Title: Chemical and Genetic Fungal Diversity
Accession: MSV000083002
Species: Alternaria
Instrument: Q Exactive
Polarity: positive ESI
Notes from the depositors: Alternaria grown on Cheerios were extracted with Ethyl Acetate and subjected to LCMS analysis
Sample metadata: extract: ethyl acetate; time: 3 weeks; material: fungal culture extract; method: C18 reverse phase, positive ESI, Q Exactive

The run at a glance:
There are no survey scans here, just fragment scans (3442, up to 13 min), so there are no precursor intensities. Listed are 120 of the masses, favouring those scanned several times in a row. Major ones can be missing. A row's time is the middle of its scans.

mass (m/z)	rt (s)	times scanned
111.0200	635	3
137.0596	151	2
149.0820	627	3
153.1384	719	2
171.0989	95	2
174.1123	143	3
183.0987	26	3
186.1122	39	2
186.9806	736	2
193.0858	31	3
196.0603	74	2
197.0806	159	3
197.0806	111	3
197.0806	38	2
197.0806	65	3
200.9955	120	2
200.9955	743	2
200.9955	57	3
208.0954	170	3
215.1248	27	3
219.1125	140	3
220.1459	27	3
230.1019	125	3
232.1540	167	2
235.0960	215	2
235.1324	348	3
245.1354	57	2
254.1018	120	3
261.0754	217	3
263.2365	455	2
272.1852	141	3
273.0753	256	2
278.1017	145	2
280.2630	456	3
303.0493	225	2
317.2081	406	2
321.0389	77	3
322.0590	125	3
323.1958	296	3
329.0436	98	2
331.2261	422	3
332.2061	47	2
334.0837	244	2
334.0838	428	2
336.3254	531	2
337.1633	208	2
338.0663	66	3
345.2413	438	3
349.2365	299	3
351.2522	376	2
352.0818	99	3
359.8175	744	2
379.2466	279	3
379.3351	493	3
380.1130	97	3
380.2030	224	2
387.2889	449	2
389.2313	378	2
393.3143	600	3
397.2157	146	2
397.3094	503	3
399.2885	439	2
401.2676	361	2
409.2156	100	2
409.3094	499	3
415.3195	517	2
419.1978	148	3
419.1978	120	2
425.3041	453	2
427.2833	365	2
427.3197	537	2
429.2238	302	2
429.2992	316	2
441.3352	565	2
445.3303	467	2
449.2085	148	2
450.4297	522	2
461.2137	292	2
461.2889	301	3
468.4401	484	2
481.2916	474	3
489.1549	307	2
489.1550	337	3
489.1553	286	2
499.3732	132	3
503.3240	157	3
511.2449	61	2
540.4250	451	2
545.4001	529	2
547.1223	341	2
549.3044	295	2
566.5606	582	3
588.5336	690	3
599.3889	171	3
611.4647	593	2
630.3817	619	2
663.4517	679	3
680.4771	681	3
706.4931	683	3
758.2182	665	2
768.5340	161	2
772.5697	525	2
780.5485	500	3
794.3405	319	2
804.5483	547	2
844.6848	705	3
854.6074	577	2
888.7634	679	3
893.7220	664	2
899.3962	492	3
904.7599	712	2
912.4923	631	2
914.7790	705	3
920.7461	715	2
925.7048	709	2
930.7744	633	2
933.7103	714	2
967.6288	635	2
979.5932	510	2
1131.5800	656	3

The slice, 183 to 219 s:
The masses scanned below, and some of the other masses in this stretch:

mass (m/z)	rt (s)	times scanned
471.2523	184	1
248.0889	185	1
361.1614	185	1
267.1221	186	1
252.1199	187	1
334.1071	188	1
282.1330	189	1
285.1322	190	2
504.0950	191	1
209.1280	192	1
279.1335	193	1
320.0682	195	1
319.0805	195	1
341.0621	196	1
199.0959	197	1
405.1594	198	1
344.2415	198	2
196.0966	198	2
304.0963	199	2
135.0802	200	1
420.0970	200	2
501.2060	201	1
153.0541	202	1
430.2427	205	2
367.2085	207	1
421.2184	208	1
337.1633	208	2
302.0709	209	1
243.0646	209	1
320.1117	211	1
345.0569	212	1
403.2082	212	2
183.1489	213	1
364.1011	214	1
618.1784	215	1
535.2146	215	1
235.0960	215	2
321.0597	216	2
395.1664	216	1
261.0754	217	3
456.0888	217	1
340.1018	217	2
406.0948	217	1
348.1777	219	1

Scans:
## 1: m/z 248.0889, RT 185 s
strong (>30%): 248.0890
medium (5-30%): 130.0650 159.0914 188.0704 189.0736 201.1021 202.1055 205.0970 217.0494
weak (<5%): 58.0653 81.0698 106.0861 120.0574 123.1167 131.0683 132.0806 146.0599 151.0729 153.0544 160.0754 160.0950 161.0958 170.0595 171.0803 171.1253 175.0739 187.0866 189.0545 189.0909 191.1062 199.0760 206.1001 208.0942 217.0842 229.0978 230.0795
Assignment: The ion is C11H15NNaO4+. This ion alone may not settle the call.

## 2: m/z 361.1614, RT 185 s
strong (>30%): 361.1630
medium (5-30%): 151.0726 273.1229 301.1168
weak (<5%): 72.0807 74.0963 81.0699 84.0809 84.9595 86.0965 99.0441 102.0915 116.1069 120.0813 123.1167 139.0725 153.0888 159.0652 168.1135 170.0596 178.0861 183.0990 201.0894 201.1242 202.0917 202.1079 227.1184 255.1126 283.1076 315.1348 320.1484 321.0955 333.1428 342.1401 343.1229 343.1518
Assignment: Mass differences fit H2O to 343.1518. Fragments with one fitting formula: 159.0652 C7H11O4+, 123.1167 C9H15+, 116.1069 C6H14NO+, 102.0915 C5H12NO+, 99.0441 C5H7O2+, 86.0965 C5H12N+, 84.0809 C5H10N+, 81.0699 C6H9+, 74.0963 C4H12N+, 72.0807 C4H10N+.

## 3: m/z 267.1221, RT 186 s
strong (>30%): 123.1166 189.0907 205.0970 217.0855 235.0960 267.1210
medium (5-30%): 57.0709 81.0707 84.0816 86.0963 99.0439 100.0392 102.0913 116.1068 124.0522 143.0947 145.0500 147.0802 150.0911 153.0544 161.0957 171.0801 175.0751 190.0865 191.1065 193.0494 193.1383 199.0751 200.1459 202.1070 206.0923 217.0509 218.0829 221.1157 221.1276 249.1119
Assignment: Likely formula C14H18O5 ([M+H]+, ion C14H19O5+). Confidence 0.81.
Assigned peaks:
267.1210 precursor
249.1119 C14H17O4+ (H2O lost)
235.0960 C13H15O4+ (CH4O lost)
217.0855 C13H13O3+
199.0751 C13H11O2+
193.0494 C10H9O4+ (C4H10O lost)
191.1065 C12H15O2+ (C2H4O3 lost)
189.0907 C12H13O2+ (C2H6O3 lost)
175.0751 C11H11O2+ (C3H8O3 lost)
171.0801 C12H11O+
161.0957 C11H13O+
153.0544 C8H9O3+
147.0802 C10H11O+
145.0500 C6H9O4+
124.0522 C7H8O2+•
123.1166 C9H15+
99.0439 C5H7O2+
81.0707 C6H9+

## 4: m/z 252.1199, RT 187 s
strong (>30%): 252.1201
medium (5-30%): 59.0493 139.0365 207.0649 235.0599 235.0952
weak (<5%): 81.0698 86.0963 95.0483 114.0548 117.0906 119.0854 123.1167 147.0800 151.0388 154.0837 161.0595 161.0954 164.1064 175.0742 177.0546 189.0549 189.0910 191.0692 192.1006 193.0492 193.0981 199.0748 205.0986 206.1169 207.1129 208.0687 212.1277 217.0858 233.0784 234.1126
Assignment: Tentative composition C11H19NNaO4+. Confidence 0.77.
Assigned peaks:
252.1201 precursor
212.1277 C11H18NO3+ (HNaO lost)
192.1006 C11H14NO2+
175.0742 C11H11O2+
161.0954 C11H13O+
154.0837 C6H13NNaO2+ (C5H6O2 lost)
151.0388 C8H7O3+
139.0365 C5H8NaO3+
123.1167 C9H15+
117.0906 C6H13O2+
114.0548 C5H8NO2+
81.0698 C6H9+
59.0493 C3H7O+

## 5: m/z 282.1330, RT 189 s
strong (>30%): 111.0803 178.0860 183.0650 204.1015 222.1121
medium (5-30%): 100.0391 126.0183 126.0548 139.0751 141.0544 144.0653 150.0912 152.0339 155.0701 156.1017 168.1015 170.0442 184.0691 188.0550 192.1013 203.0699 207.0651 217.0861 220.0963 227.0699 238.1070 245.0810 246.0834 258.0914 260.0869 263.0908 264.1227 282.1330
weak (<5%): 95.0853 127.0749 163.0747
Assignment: Likely formula C14H19NO5 ([M+H]+, ion C14H20NO5+). Confidence 0.90.
Assigned peaks:
282.1330 precursor
264.1227 C14H18NO4+ (H2O lost)
238.1070 C12H16NO4+ (C2H4O lost)
222.1121 C12H16NO3+ (C2H4O2 lost)
220.0963 C12H14NO3+ (C2H6O2 lost)
217.0861 C13H13O3+
207.0651 C11H11O4+ (C3H9NO lost)
204.1015 C12H14NO2+ (C2H6O3 lost)
203.0699 C12H11O3+
192.1013 C11H14NO2+ (C3H6O3 lost)
188.0550 C7H10NO5+ (C7H10 lost)
183.0650 C9H11O4+ (C5H9NO lost)
178.0860 C10H12NO2+
170.0442 C7H8NO4+
168.1015 C9H14NO2+
163.0747 C10H11O2+
156.1017 C8H14NO2+
155.0701 C8H11O3+
152.0339 C7H6NO3+
150.0912 C9H12NO+
144.0653 C6H10NO3+
141.0544 C7H9O3+
139.0751 C8H11O2+
127.0749 C7H11O2+
126.0548 C6H8NO2+
126.0183 C5H4NO3+
111.0803 C7H11O+
100.0391 C4H6NO2+
95.0853 C7H11+

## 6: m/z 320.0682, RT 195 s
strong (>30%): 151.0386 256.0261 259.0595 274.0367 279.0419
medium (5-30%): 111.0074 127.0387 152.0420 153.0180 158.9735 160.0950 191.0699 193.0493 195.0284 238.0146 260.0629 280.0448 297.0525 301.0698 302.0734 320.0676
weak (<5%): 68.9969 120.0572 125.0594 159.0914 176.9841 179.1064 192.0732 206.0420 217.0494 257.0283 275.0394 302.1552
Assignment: Fragments with one fitting formula: 127.0387 C6H7O3+, 111.0074 C5H3O3+.

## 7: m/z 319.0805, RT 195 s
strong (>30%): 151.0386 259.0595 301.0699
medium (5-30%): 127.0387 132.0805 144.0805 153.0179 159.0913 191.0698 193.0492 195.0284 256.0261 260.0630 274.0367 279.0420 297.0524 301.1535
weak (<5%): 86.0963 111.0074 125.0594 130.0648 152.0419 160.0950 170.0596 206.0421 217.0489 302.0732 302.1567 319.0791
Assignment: [M+H]+ of C16H14O7, probably SEK-4b, Cc1cc(O)cc2c1C(=O)CC(O)(Cc1cc(O)cc(=O)o1)O2. Confidence 0.84.
Possible structures for C16H14O7 [M+H]+ (probability):
SEK-4b, Cc1cc(O)cc2c1C(=O)CC(O)(Cc1cc(O)cc(=O)o1)O2 (0.84)
CC1(O)CC(=O)c2c(Cc3cc(O)cc(=O)o3)cc(O)cc2O1 (0.03)
other (0.13)
Assigned peaks:
319.0791 precursor
301.0699 C16H13O6+ (H2O lost)
259.0595 C14H11O5+ (C2H4O2 lost)
195.0284 C9H7O5+
193.0492 C10H9O4+ (*C1(O)CC(=O)c2c(C)cc(O)cc2O1)
191.0698 C11H11O3+
153.0179 C7H5O4+
151.0386 C8H7O3+
127.0387 C6H7O3+ (*Cc1cc(O)cc(=O)o1)
111.0074 C5H3O3+ (*c1cc(O)cc(=O)o1)

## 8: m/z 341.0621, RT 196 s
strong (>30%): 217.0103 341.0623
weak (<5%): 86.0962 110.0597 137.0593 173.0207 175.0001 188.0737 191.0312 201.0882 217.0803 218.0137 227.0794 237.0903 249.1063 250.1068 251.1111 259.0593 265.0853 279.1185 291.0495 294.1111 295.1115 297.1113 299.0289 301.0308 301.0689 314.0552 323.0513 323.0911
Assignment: Comes out with scan 7, and together they fit one molecule, C16H14O7, as [M+H]+ there and [M+Na]+ here. [M+Na]+ of C16H14O7, probably SEK-4b, Cc1cc(O)cc2c1C(=O)CC(O)(Cc1cc(O)cc(=O)o1)O2. Confidence 0.76.
Possible structures for C16H14O7 [M+Na]+ (probability):
SEK-4b, Cc1cc(O)cc2c1C(=O)CC(O)(Cc1cc(O)cc(=O)o1)O2 (0.76)
other (0.24)
Assigned peaks:
341.0623 precursor
217.0103 C9H6NaO5+
191.0312 C8H8NaO4+

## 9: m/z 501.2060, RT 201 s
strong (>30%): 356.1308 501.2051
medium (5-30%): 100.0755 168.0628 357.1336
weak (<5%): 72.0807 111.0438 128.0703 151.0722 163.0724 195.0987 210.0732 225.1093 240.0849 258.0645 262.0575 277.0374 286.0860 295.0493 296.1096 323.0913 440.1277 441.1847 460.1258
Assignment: Likely formula C20H34N2O11 ([M+Na]+, ion C20H34N2NaO11+). Confidence 0.73. Likely class: Carboxylic acids and derivatives.
Assigned peaks:
501.2051 precursor
356.1308 C14H23NNaO8+
296.1096 C12H19NNaO6+
168.0628 C6H11NNaO3+
163.0724 C8H12NaO2+
151.0722 C7H12NaO2+
100.0755 C5H10NO+

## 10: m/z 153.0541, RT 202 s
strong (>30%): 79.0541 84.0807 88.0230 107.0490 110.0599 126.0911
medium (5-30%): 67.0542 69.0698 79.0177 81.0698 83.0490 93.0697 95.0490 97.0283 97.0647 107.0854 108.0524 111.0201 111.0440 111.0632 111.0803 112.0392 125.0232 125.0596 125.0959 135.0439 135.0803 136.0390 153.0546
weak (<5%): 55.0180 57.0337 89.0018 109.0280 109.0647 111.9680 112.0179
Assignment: Mass differences fit H2O to 135.0439, C2H2O to 111.0440, CH2O2 to 107.0490, C2H2O3 to 79.0541. Fragments with one fitting formula: 125.0596 C7H9O2+, 125.0232 C6H5O3+, 112.0392 C5H6NO2+, 111.0440 C6H7O2+, 107.0490 C7H7O+, 97.0647 C6H9O+, 97.0283 C5H5O2+, 95.0490 C6H7O+, 93.0697 C7H9+, 83.0490 C5H7O+, 81.0698 C6H9+, 79.0541 C6H7+, 79.0177 C5H3O+, 67.0542 C5H7+.

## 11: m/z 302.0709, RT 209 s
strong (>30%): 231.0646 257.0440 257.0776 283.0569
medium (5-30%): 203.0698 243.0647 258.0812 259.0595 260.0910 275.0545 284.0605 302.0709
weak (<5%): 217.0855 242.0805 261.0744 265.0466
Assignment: Likely formula C14H14O6 ([M+Na]+, ion C14H14NaO6+). What was isolated is the M+1 isotope of that ion. Confidence 0.76.

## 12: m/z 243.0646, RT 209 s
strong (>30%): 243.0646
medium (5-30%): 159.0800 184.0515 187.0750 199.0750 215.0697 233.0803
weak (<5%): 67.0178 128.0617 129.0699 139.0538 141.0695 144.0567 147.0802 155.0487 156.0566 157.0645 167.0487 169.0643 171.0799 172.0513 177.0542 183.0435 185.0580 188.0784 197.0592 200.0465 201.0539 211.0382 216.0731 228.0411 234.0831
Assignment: Likely formula C14H10O4 ([M+H]+, ion C14H11O4+). Confidence 0.90.
Assigned peaks:
243.0646 precursor
215.0697 C13H11O3+ (CO lost)
199.0750 C13H11O2+ (CO2 lost)
187.0750 C12H11O2+ (C2O2 lost)
184.0515 C12H8O2+•
183.0435 C12H7O2+ (C2H4O2 lost)
177.0542 C10H9O3+ (C4H2O lost)
171.0799 C12H11O+ (C2O3 lost)
167.0487 C12H7O+ (C2H4O3 lost)
159.0800 C11H11O+ (C3O3 lost)
155.0487 C11H7O+ (C3H4O3 lost)
67.0178 C4H3O+

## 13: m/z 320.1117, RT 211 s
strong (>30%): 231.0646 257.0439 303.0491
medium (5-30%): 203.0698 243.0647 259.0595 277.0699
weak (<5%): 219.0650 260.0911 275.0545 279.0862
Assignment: Tentative composition C16H18NO6+. Confidence 0.58.
Assigned peaks:
277.0699 C14H13O6+ (C2H5N lost)
275.0545 C14H11O6+ (C2H7N lost)
259.0595 C14H11O5+ (C2H7NO lost)
257.0439 C14H9O5+
243.0647 C14H11O4+ (C2H7NO2 lost)
231.0646 C13H11O4+ (C3H7NO2 lost)
203.0698 C12H11O3+

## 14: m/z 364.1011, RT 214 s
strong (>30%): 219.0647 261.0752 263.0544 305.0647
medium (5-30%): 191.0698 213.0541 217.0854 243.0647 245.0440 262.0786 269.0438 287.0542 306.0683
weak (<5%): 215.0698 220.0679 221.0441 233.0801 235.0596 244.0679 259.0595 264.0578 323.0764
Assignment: Tentative composition C17H18NO8+. Confidence 0.77.
Assigned peaks:
305.0647 C15H13O7+ (C2H5NO lost)
287.0542 C15H11O6+ (C2H7NO2 lost)
269.0438 C15H9O5+
263.0544 C13H11O6+
261.0752 C14H13O5+
259.0595 C14H11O5+
245.0440 C13H9O5+
243.0647 C14H11O4+
219.0647 C12H11O4+
217.0854 C13H13O3+
213.0541 C13H9O3+
191.0698 C11H11O3+

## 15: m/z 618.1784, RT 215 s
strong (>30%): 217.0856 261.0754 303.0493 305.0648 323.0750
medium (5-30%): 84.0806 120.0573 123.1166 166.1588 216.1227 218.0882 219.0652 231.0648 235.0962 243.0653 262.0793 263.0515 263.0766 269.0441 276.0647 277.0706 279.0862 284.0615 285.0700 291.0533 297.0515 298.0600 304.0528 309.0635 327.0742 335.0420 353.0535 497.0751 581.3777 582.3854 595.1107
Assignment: Fragments with one fitting formula: 166.1588 C11H20N+, 123.1166 C9H15+, 84.0806 C5H10N+. Commonly read as 84.0806 (lysine or pipecolate immonium), though other structures fit.

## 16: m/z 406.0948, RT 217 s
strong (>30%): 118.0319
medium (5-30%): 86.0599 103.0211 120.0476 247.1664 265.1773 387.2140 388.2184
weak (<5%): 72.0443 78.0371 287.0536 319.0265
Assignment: Tentative composition C19H20NO7S+. Confidence 0.68.
Assigned peaks:
120.0476 C4H10NOS+
118.0319 C4H8NOS+
103.0211 C4H7OS+
86.0599 C4H8NO+
78.0371 C2H8NS+

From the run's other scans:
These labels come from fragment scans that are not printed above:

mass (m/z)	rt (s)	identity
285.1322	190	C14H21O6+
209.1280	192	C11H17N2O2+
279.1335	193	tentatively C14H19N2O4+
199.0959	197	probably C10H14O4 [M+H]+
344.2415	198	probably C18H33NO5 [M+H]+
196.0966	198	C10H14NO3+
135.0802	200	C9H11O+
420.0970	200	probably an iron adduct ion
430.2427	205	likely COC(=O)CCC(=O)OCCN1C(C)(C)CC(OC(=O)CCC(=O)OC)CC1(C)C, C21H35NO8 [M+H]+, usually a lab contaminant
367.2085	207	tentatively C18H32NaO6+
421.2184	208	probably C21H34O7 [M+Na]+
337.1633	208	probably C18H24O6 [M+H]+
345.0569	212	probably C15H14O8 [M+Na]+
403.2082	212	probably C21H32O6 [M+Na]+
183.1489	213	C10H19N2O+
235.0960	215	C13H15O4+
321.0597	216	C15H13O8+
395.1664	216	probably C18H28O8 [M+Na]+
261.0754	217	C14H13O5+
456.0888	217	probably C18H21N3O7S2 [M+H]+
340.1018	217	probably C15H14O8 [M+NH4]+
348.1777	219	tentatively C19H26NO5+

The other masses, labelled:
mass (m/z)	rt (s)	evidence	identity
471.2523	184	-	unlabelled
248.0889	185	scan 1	probably C11H15NNaO4+
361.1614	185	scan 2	unlabelled
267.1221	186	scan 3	probably C14H18O5 [M+H]+
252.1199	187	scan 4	tentatively C11H19NNaO4+
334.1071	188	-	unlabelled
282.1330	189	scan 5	probably C14H19NO5 [M+H]+
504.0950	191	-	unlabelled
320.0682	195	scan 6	unlabelled
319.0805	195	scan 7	likely SEK-4b, C16H14O7 [M+H]+
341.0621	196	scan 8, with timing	probably [M+Na]+ of the molecule that gives 319.0805 (likely SEK-4b)
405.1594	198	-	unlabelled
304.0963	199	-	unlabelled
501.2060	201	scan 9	probably C20H34N2O11 [M+Na]+
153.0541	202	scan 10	unlabelled
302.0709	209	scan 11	perhaps an isotope peak of C14H14NaO6+
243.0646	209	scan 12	probably C14H10O4 [M+H]+
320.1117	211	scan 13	tentatively C16H18NO6+
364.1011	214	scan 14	tentatively C17H18NO8+
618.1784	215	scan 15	unlabelled
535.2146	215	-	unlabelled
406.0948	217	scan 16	tentatively C19H20NO7S+

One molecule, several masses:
- At 195 s, 2 masses probably come from one molecule, likely SEK-4b (C16H14O7): 319.0805 [M+H]+ and 341.0621 [M+Na]+.